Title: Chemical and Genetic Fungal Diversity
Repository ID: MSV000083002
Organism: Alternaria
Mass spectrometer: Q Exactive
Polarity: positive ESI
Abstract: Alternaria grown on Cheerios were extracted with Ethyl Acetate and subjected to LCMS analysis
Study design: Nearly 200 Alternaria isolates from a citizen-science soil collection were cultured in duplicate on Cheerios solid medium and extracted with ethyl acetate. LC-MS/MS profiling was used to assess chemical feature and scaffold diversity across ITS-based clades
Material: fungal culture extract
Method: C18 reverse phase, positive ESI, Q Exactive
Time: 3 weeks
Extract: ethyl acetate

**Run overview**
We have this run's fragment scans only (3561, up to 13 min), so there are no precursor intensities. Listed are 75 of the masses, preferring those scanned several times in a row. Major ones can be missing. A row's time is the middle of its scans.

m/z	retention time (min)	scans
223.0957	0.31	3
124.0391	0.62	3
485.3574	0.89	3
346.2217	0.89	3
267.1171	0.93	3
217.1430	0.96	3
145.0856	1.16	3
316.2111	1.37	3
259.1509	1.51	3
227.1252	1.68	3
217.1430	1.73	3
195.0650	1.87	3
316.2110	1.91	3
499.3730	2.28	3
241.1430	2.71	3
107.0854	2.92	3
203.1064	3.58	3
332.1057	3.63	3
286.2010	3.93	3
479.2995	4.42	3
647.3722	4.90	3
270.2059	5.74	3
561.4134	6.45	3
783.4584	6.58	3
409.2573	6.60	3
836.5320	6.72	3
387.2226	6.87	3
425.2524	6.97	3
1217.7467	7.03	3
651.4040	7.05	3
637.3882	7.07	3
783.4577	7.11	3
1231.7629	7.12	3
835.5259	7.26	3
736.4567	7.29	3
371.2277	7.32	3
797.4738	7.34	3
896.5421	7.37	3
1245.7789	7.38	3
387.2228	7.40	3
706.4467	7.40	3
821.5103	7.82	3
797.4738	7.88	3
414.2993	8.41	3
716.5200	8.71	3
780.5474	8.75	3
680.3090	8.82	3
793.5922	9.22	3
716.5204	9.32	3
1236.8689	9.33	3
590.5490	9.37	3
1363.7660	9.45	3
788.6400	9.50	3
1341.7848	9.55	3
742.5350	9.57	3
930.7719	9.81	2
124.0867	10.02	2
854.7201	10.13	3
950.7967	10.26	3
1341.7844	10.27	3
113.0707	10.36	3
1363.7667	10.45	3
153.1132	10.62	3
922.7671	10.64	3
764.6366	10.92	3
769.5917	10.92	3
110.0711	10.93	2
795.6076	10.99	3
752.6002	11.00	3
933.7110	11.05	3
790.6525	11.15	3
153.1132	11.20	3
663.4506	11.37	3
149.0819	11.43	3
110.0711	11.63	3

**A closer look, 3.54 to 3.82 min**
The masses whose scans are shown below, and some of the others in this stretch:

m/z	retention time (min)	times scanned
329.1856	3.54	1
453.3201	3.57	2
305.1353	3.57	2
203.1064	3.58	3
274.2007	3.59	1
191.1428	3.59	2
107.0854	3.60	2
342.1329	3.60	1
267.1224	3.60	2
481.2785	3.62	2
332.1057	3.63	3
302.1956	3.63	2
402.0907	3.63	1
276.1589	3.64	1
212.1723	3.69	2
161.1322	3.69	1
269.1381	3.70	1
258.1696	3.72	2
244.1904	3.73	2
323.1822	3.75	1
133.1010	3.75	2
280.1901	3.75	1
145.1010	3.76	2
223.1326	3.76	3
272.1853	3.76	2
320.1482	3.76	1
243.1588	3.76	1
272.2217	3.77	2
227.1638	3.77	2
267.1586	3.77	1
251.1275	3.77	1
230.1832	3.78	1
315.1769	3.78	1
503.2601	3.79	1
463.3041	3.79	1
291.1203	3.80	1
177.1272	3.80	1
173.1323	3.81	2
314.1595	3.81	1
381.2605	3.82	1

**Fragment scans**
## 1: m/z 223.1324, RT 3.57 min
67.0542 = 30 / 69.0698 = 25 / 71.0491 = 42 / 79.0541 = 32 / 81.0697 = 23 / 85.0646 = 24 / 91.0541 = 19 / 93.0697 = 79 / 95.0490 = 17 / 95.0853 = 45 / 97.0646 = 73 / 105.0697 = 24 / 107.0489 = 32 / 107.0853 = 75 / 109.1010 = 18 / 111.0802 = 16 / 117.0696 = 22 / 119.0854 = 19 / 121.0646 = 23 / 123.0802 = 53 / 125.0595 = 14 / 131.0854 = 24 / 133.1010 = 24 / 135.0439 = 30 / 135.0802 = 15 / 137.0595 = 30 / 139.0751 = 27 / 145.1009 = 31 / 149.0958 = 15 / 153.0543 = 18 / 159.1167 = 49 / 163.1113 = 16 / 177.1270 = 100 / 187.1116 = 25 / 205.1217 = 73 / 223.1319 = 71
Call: Ion formula C13H19O3+; adduct and structure open.
Fragment ions: m/z 67.0542 C5H7+; m/z 69.0698 C5H9+; m/z 71.0491 C4H7O+; m/z 79.0541 C6H7+; m/z 81.0697 C6H9+; m/z 85.0646 C5H9O+; m/z 91.0541 C7H7+; m/z 93.0697 C7H9+; m/z 95.0490 C6H7O+; m/z 95.0853 C7H11+; m/z 97.0646 C6H9O+; m/z 105.0697 C8H9+; m/z 107.0489 C7H7O+; m/z 107.0853 C8H11+; m/z 109.1010 C8H13+; m/z 111.0802 C7H11O+; m/z 117.0696 C9H9+; m/z 119.0854 C9H11+; m/z 121.0646 C8H9O+; m/z 123.0802 C8H11O+; m/z 125.0595 C7H9O2+; m/z 131.0854 C10H11+; m/z 133.1010 C10H13+; m/z 135.0439 C8H7O2+; m/z 135.0802 C9H11O+; m/z 137.0595 C8H9O2+; m/z 139.0751 C8H11O2+; m/z 145.1009 C11H13+; m/z 149.0958 C10H13O+; m/z 153.0543 C8H9O3+; m/z 159.1167 C12H15+; m/z 163.1113 C11H15O+; m/z 177.1270 C12H17O+; m/z 187.1116 C13H15O+; m/z 205.1217 C13H17O2+; m/z 223.1319 C13H19O3+ precursor

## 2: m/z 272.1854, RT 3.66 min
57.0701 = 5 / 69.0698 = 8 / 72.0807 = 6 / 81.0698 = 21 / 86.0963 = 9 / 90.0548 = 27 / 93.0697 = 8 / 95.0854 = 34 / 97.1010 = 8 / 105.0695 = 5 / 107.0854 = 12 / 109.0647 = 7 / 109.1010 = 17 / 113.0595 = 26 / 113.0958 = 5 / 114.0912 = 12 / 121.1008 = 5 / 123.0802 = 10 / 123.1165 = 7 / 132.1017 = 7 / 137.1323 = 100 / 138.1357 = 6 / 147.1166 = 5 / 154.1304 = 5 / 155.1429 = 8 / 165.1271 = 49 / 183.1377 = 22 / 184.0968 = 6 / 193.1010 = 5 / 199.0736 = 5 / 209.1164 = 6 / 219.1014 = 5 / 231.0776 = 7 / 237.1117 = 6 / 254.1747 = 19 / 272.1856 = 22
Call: Ion formula C14H26NO4+; adduct and structure open.
Fragment ions: m/z 57.0701 C4H9+; m/z 69.0698 C5H9+; m/z 72.0807 C4H10N+; m/z 81.0698 C6H9+; m/z 86.0963 C5H12N+; m/z 90.0548 C3H8NO2+; m/z 93.0697 C7H9+; m/z 95.0854 C7H11+; m/z 97.1010 C7H13+; m/z 105.0695 C8H9+; m/z 107.0854 C8H11+; m/z 109.0647 C7H9O+; m/z 109.1010 C8H13+; m/z 113.0595 C6H9O2+; m/z 113.0958 C7H13O+; m/z 114.0912 C6H12NO+; m/z 123.0802 C8H11O+; m/z 123.1165 C9H15+; m/z 132.1017 C6H14NO2+; m/z 137.1323 C10H17+; m/z 147.1166 C11H15+; m/z 155.1429 C10H19O+; m/z 165.1271 C11H17O+; m/z 183.1377 C11H19O2+; m/z 184.0968 C9H14NO3+; m/z 209.1164 C12H17O3+; m/z 254.1747 C14H24NO3+; m/z 272.1856 C14H26NO4+ precursor

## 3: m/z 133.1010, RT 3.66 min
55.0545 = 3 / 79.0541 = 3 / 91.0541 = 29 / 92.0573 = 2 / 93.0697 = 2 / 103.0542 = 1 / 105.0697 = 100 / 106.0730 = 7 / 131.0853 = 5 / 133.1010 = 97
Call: Ion formula C10H13+; adduct and structure open.
Fragment ions: m/z 91.0541 C7H7+; m/z 105.0697 C8H9+; m/z 133.1010 C10H13+ precursor

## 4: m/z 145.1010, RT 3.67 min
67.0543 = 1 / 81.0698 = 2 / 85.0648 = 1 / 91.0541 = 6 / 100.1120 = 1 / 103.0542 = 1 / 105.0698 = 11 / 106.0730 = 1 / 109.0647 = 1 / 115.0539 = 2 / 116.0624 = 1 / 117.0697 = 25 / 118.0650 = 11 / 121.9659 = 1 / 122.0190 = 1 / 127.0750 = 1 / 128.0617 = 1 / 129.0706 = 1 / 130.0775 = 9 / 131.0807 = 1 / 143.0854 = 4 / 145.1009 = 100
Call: Ion formula C11H13+; adduct and structure open.
Fragment ions: m/z 67.0543 C5H7+; m/z 81.0698 C6H9+; m/z 91.0541 C7H7+; m/z 105.0698 C8H9+; m/z 115.0539 C9H7+; m/z 117.0697 C9H9+; m/z 129.0706 C10H9+; m/z 130.0775 C10H10+•; m/z 145.1009 C11H13+ precursor

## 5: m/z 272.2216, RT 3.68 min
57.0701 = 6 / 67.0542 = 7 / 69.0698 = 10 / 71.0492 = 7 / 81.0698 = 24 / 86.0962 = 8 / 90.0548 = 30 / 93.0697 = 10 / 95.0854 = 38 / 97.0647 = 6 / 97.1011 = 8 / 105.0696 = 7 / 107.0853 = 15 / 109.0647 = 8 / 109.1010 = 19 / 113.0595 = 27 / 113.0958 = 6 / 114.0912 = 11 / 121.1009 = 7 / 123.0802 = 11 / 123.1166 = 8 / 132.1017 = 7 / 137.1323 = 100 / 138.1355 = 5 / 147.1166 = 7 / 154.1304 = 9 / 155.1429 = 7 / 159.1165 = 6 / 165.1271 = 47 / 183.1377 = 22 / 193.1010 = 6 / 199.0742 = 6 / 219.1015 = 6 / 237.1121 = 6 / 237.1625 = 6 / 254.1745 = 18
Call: Ion formula C15H30NO3+; adduct and structure open.
Fragment ions: m/z 57.0701 C4H9+; m/z 67.0542 C5H7+; m/z 69.0698 C5H9+; m/z 71.0492 C4H7O+; m/z 81.0698 C6H9+; m/z 93.0697 C7H9+; m/z 95.0854 C7H11+; m/z 97.0647 C6H9O+; m/z 97.1011 C7H13+; m/z 105.0696 C8H9+; m/z 107.0853 C8H11+; m/z 109.0647 C7H9O+; m/z 109.1010 C8H13+; m/z 113.0595 C6H9O2+; m/z 113.0958 C7H13O+; m/z 123.0802 C8H11O+; m/z 123.1166 C9H15+; m/z 137.1323 C10H17+; m/z 147.1166 C11H15+; m/z 155.1429 C10H19O+; m/z 159.1165 C12H15+; m/z 183.1377 C11H19O2+

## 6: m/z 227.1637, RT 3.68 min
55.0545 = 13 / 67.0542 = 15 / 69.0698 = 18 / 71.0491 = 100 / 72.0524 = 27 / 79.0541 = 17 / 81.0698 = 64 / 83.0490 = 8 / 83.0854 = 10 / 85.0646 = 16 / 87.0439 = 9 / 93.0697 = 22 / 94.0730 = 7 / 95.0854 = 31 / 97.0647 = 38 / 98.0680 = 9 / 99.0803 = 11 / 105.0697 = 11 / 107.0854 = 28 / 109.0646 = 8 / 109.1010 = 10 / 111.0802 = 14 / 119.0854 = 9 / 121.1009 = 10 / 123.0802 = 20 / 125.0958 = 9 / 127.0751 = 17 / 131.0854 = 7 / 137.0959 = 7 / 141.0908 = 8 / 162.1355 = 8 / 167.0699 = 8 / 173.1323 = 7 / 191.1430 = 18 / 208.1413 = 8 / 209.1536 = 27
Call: Ion formula C13H23O3+; adduct and structure open.
Fragment ions: m/z 55.0545 C4H7+; m/z 67.0542 C5H7+; m/z 69.0698 C5H9+; m/z 71.0491 C4H7O+; m/z 79.0541 C6H7+; m/z 81.0698 C6H9+; m/z 83.0490 C5H7O+; m/z 83.0854 C6H11+; m/z 85.0646 C5H9O+; m/z 87.0439 C4H7O2+; m/z 93.0697 C7H9+; m/z 95.0854 C7H11+; m/z 97.0647 C6H9O+; m/z 99.0803 C6H11O+; m/z 105.0697 C8H9+; m/z 107.0854 C8H11+; m/z 109.0646 C7H9O+; m/z 109.1010 C8H13+; m/z 111.0802 C7H11O+; m/z 119.0854 C9H11+; m/z 123.0802 C8H11O+; m/z 125.0958 C8H13O+; m/z 127.0751 C7H11O2+; m/z 131.0854 C10H11+; m/z 137.0959 C9H13O+; m/z 141.0908 C8H13O2+; m/z 173.1323 C13H17+; m/z 191.1430 C13H19O+; m/z 209.1536 C13H21O2+

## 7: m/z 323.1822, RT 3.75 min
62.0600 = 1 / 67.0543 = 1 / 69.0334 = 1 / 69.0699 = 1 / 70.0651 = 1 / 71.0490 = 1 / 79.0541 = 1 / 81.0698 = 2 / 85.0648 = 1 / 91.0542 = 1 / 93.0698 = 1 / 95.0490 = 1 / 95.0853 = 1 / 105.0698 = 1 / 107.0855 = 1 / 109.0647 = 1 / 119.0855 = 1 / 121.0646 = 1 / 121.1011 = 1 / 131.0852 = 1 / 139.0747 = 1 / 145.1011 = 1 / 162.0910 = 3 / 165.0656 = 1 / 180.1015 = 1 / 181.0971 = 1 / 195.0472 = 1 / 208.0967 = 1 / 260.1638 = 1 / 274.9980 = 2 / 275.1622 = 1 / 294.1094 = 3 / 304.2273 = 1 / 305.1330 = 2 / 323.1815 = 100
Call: Low-mass fragments fit 145.1011 C11H13+, 131.0852 C10H11+, 121.0646 C8H9O+, 119.0855 C9H11+, 109.0647 C7H9O+, 107.0855 C8H11+, 105.0698 C8H9+, 95.0853 C7H11+, 95.0490 C6H7O+, 93.0698 C7H9+, 91.0542 C7H7+, 85.0648 C5H9O+, 81.0698 C6H9+, 79.0541 C6H7+, 71.0490 C4H7O+, 70.0651 C4H8N+, 69.0699 C5H9+, 69.0334 C4H5O+, 67.0543 C5H7+, 62.0600 C2H8NO+. Possible markers: 91.0542 (benzyl or tropylium), 70.0651 (proline immonium).

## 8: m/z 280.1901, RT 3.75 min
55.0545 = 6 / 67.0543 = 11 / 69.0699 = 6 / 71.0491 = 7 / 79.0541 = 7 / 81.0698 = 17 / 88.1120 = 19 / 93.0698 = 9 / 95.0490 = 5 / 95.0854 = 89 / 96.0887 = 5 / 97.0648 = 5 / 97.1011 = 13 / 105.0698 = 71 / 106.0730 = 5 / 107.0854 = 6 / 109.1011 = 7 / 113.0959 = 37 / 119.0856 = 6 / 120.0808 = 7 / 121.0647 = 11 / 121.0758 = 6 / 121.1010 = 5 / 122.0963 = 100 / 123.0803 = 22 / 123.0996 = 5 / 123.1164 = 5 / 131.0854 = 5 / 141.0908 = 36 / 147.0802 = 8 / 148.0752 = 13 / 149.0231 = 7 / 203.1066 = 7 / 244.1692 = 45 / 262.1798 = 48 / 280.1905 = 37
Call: Ion formula C16H26NO3+; adduct and structure open.
Fragment ions: m/z 55.0545 C4H7+; m/z 67.0543 C5H7+; m/z 69.0699 C5H9+; m/z 71.0491 C4H7O+; m/z 79.0541 C6H7+; m/z 81.0698 C6H9+; m/z 88.1120 C5H14N+; m/z 93.0698 C7H9+; m/z 95.0490 C6H7O+; m/z 95.0854 C7H11+; m/z 97.0648 C6H9O+; m/z 97.1011 C7H13+; m/z 105.0698 C8H9+; m/z 107.0854 C8H11+; m/z 109.1011 C8H13+; m/z 113.0959 C7H13O+; m/z 119.0856 C9H11+; m/z 120.0808 C8H10N+; m/z 121.0647 C8H9O+; m/z 122.0963 C8H12N+; m/z 123.0803 C8H11O+; m/z 123.1164 C9H15+; m/z 131.0854 C10H11+; m/z 141.0908 C8H13O2+; m/z 147.0802 C10H11O+; m/z 148.0752 C9H10NO+; m/z 149.0231 C8H5O3+; m/z 203.1066 C13H15O2+; m/z 244.1692 C16H22NO+; m/z 262.1798 C16H24NO2+; m/z 280.1905 C16H26NO3+ precursor

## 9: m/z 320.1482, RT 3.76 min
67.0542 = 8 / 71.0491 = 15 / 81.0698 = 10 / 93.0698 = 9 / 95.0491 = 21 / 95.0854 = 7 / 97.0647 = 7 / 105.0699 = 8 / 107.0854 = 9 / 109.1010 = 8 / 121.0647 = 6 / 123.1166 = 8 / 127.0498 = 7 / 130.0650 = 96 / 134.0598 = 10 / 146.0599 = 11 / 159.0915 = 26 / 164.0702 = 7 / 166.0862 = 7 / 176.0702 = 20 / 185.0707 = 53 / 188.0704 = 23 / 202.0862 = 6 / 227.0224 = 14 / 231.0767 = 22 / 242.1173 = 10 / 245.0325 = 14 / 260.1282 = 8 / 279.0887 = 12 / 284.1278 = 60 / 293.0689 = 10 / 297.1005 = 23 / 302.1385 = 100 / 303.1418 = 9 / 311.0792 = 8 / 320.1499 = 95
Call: Likely formula C17H21NO5 ([M+H]+, ion C17H22NO5+).
Fragment ions: m/z 67.0542 C5H7+; m/z 71.0491 C4H7O+; m/z 81.0698 C6H9+; m/z 93.0698 C7H9+; m/z 95.0491 C6H7O+; m/z 95.0854 C7H11+; m/z 97.0647 C6H9O+; m/z 105.0699 C8H9+; m/z 107.0854 C8H11+; m/z 109.1010 C8H13+; m/z 121.0647 C8H9O+; m/z 123.1166 C9H15+; m/z 130.0650 C9H8N+; m/z 134.0598 C8H8NO+; m/z 146.0599 C9H8NO+; m/z 164.0702 C9H10NO2+; m/z 166.0862 C9H12NO2+; m/z 176.0702 C10H10NO2+; m/z 188.0704 C11H10NO2+; m/z 202.0862 C12H12NO2+; m/z 242.1173 C15H16NO2+; m/z 260.1282 C15H18NO3+; m/z 284.1278 C17H18NO3+; m/z 302.1385 C17H20NO4+; m/z 320.1499 C17H22NO5+ precursor

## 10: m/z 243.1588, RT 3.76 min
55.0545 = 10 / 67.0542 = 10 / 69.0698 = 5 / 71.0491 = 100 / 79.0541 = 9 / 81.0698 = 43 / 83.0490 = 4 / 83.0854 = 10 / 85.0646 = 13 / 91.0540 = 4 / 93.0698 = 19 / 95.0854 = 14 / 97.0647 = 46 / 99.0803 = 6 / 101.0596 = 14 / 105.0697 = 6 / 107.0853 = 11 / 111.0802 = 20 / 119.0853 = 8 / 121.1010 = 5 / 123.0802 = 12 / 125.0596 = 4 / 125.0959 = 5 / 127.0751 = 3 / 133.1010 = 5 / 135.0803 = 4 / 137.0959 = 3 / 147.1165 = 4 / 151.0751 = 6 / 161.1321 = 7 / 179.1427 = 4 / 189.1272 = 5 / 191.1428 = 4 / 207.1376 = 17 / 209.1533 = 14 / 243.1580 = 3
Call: Ion formula C13H23O4+; adduct and structure open.
Fragment ions: m/z 55.0545 C4H7+; m/z 67.0542 C5H7+; m/z 69.0698 C5H9+; m/z 71.0491 C4H7O+; m/z 79.0541 C6H7+; m/z 81.0698 C6H9+; m/z 83.0854 C6H11+; m/z 85.0646 C5H9O+; m/z 91.0540 C7H7+; m/z 93.0698 C7H9+; m/z 95.0854 C7H11+; m/z 97.0647 C6H9O+; m/z 99.0803 C6H11O+; m/z 101.0596 C5H9O2+; m/z 105.0697 C8H9+; m/z 107.0853 C8H11+; m/z 111.0802 C7H11O+; m/z 119.0853 C9H11+; m/z 123.0802 C8H11O+; m/z 125.0959 C8H13O+; m/z 133.1010 C10H13+; m/z 161.1321 C12H17+; m/z 189.1272 C13H17O+; m/z 207.1376 C13H19O2+; m/z 243.1580 C13H23O4+ precursor

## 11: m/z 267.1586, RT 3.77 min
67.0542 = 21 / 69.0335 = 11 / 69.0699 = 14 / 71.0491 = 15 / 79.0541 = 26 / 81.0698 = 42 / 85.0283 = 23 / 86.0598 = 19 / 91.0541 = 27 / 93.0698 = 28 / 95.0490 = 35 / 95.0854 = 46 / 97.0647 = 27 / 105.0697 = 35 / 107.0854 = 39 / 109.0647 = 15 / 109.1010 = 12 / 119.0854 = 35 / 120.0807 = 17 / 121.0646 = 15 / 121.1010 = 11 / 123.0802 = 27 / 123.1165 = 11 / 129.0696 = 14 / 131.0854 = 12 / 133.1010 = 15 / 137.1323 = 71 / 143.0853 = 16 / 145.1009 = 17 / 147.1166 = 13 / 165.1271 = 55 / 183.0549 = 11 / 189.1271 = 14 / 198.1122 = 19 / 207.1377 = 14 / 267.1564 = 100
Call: Neutral losses: C2H4O2 to 207.1377. Low-mass fragments fit 165.1271 C11H17O+, 147.1166 C11H15+, 145.1009 C11H13+, 137.1323 C10H17+, 133.1010 C10H13+, 131.0854 C10H11+, 123.1165 C9H15+, 123.0802 C8H11O+, 121.0646 C8H9O+, 120.0807 C8H10N+, 119.0854 C9H11+, 109.1010 C8H13+, 109.0647 C7H9O+, 107.0854 C8H11+, 105.0697 C8H9+, 97.0647 C6H9O+, 95.0854 C7H11+, 95.0490 C6H7O+, 93.0698 C7H9+, 91.0541 C7H7+, 86.0598 C4H8NO+, 85.0283 C4H5O2+, 81.0698 C6H9+, 79.0541 C6H7+, 71.0491 C4H7O+, 69.0699 C5H9+, 69.0335 C4H5O+, 67.0542 C5H7+. Possible markers: 120.0807 (phenylalanine immonium), 91.0541 (benzyl or tropylium).

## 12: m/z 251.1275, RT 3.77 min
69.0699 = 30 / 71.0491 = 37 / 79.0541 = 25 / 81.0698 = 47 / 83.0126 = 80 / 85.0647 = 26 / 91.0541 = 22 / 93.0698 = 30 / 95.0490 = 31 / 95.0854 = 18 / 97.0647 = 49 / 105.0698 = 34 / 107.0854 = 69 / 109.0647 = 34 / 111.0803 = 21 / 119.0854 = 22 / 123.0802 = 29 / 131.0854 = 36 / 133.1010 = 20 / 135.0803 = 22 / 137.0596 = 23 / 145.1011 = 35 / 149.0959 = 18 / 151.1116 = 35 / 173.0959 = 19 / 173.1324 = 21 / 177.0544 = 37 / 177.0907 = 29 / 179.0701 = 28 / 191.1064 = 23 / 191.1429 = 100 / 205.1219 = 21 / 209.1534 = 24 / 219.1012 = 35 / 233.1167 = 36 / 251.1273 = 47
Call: Likely formula C14H18O4 ([M+H]+, ion C14H19O4+).
Fragment ions: m/z 69.0699 C5H9+; m/z 71.0491 C4H7O+; m/z 79.0541 C6H7+; m/z 81.0698 C6H9+; m/z 83.0126 C4H3O2+; m/z 85.0647 C5H9O+; m/z 91.0541 C7H7+; m/z 93.0698 C7H9+; m/z 95.0490 C6H7O+; m/z 95.0854 C7H11+; m/z 97.0647 C6H9O+; m/z 105.0698 C8H9+; m/z 107.0854 C8H11+; m/z 109.0647 C7H9O+; m/z 111.0803 C7H11O+; m/z 119.0854 C9H11+; m/z 123.0802 C8H11O+; m/z 131.0854 C10H11+; m/z 133.1010 C10H13+; m/z 135.0803 C9H11O+; m/z 137.0596 C8H9O2+; m/z 145.1011 C11H13+; m/z 149.0959 C10H13O+; m/z 151.1116 C10H15O+; m/z 173.0959 C12H13O+; m/z 173.1324 C13H17+; m/z 177.0544 C10H9O3+; m/z 177.0907 C11H13O2+; m/z 179.0701 C10H11O3+; m/z 191.1064 C12H15O2+; m/z 205.1219 C13H17O2+; m/z 219.1012 C13H15O3+; m/z 233.1167 C14H17O3+; m/z 251.1273 C14H19O4+ precursor

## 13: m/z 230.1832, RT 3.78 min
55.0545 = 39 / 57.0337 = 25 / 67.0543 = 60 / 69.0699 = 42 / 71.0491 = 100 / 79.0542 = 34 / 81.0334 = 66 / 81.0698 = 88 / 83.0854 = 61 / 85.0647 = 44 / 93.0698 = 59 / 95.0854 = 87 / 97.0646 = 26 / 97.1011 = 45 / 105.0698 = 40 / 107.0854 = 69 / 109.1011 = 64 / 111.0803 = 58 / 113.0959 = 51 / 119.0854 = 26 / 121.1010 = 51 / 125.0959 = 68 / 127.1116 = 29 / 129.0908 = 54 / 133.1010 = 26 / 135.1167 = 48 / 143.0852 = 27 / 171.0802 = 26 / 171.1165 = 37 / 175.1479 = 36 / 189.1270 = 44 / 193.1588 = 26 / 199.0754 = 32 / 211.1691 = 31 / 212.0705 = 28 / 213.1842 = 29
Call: Unassigned.

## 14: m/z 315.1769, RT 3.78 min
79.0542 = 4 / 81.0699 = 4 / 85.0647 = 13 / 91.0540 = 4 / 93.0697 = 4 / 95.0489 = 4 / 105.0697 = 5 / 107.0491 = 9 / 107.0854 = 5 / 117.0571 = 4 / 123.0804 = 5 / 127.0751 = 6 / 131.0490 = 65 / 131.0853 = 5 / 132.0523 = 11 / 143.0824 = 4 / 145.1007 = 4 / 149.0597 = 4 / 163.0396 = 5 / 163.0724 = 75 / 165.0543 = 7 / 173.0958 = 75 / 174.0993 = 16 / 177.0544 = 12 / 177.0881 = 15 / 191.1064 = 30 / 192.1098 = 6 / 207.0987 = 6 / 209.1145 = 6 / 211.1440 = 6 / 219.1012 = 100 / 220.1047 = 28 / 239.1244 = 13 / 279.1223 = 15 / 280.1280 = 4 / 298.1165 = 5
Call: Tentative composition C12H23N6O4+. This ion alone may not settle the call.

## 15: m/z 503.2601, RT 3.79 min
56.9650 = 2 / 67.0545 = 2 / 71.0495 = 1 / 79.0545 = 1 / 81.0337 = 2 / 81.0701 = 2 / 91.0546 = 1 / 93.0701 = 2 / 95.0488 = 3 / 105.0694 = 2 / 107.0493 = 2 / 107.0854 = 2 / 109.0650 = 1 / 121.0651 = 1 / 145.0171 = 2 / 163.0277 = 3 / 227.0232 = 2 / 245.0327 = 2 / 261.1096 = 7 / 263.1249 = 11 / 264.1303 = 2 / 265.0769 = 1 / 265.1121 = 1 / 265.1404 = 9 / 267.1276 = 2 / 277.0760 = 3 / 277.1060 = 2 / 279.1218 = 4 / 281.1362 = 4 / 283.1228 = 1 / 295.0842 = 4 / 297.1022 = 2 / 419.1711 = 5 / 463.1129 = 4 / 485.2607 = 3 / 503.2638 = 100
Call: Low-mass fragments fit 121.0651 C8H9O+, 109.0650 C7H9O+, 107.0854 C8H11+, 107.0493 C7H7O+, 105.0694 C8H9+, 95.0488 C6H7O+, 93.0701 C7H9+, 91.0546 C7H7+, 81.0701 C6H9+, 81.0337 C5H5O+, 79.0545 C6H7+, 71.0495 C4H7O+, 67.0545 C5H7+.

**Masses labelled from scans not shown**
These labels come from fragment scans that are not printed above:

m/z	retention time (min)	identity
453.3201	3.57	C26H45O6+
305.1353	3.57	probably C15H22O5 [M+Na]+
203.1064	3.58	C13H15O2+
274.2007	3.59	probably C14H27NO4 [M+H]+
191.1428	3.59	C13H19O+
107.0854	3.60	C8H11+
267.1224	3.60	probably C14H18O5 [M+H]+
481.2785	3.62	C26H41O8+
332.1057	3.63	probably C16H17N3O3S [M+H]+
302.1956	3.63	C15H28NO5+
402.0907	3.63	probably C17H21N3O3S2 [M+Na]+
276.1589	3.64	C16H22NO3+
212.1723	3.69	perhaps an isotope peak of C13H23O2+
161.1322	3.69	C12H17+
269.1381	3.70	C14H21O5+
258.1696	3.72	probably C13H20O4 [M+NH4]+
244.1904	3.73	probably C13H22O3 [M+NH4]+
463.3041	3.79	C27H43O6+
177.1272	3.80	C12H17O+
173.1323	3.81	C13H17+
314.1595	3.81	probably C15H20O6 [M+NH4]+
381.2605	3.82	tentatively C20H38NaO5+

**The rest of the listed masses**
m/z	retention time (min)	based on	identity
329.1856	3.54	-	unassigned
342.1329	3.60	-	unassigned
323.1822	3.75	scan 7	unassigned
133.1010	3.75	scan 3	C10H13+
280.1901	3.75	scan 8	C16H26NO3+
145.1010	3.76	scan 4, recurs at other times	C11H13+ (perhaps background, or a peak's tail)
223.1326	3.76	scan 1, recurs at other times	C13H19O3+ (perhaps background, or a peak's tail)
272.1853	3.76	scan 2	C14H26NO4+
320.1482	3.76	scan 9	probably C17H21NO5 [M+H]+
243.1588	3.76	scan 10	C13H23O4+
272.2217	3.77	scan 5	C15H30NO3+
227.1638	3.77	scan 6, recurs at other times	C13H23O3+ (perhaps background, or a peak's tail)
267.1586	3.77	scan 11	unassigned
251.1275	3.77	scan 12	probably C14H18O4 [M+H]+
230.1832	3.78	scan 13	unassigned
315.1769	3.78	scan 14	tentatively C12H23N6O4+
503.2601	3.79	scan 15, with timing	probably [2M+Na]+ of the molecule that gives 258.1696 (C13H20O4)
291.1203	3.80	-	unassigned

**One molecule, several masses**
- At 3.72 min, 2 masses probably come from one molecule, C13H20O4: 258.1696 [M+NH4]+ and 503.2601 [2M+Na]+.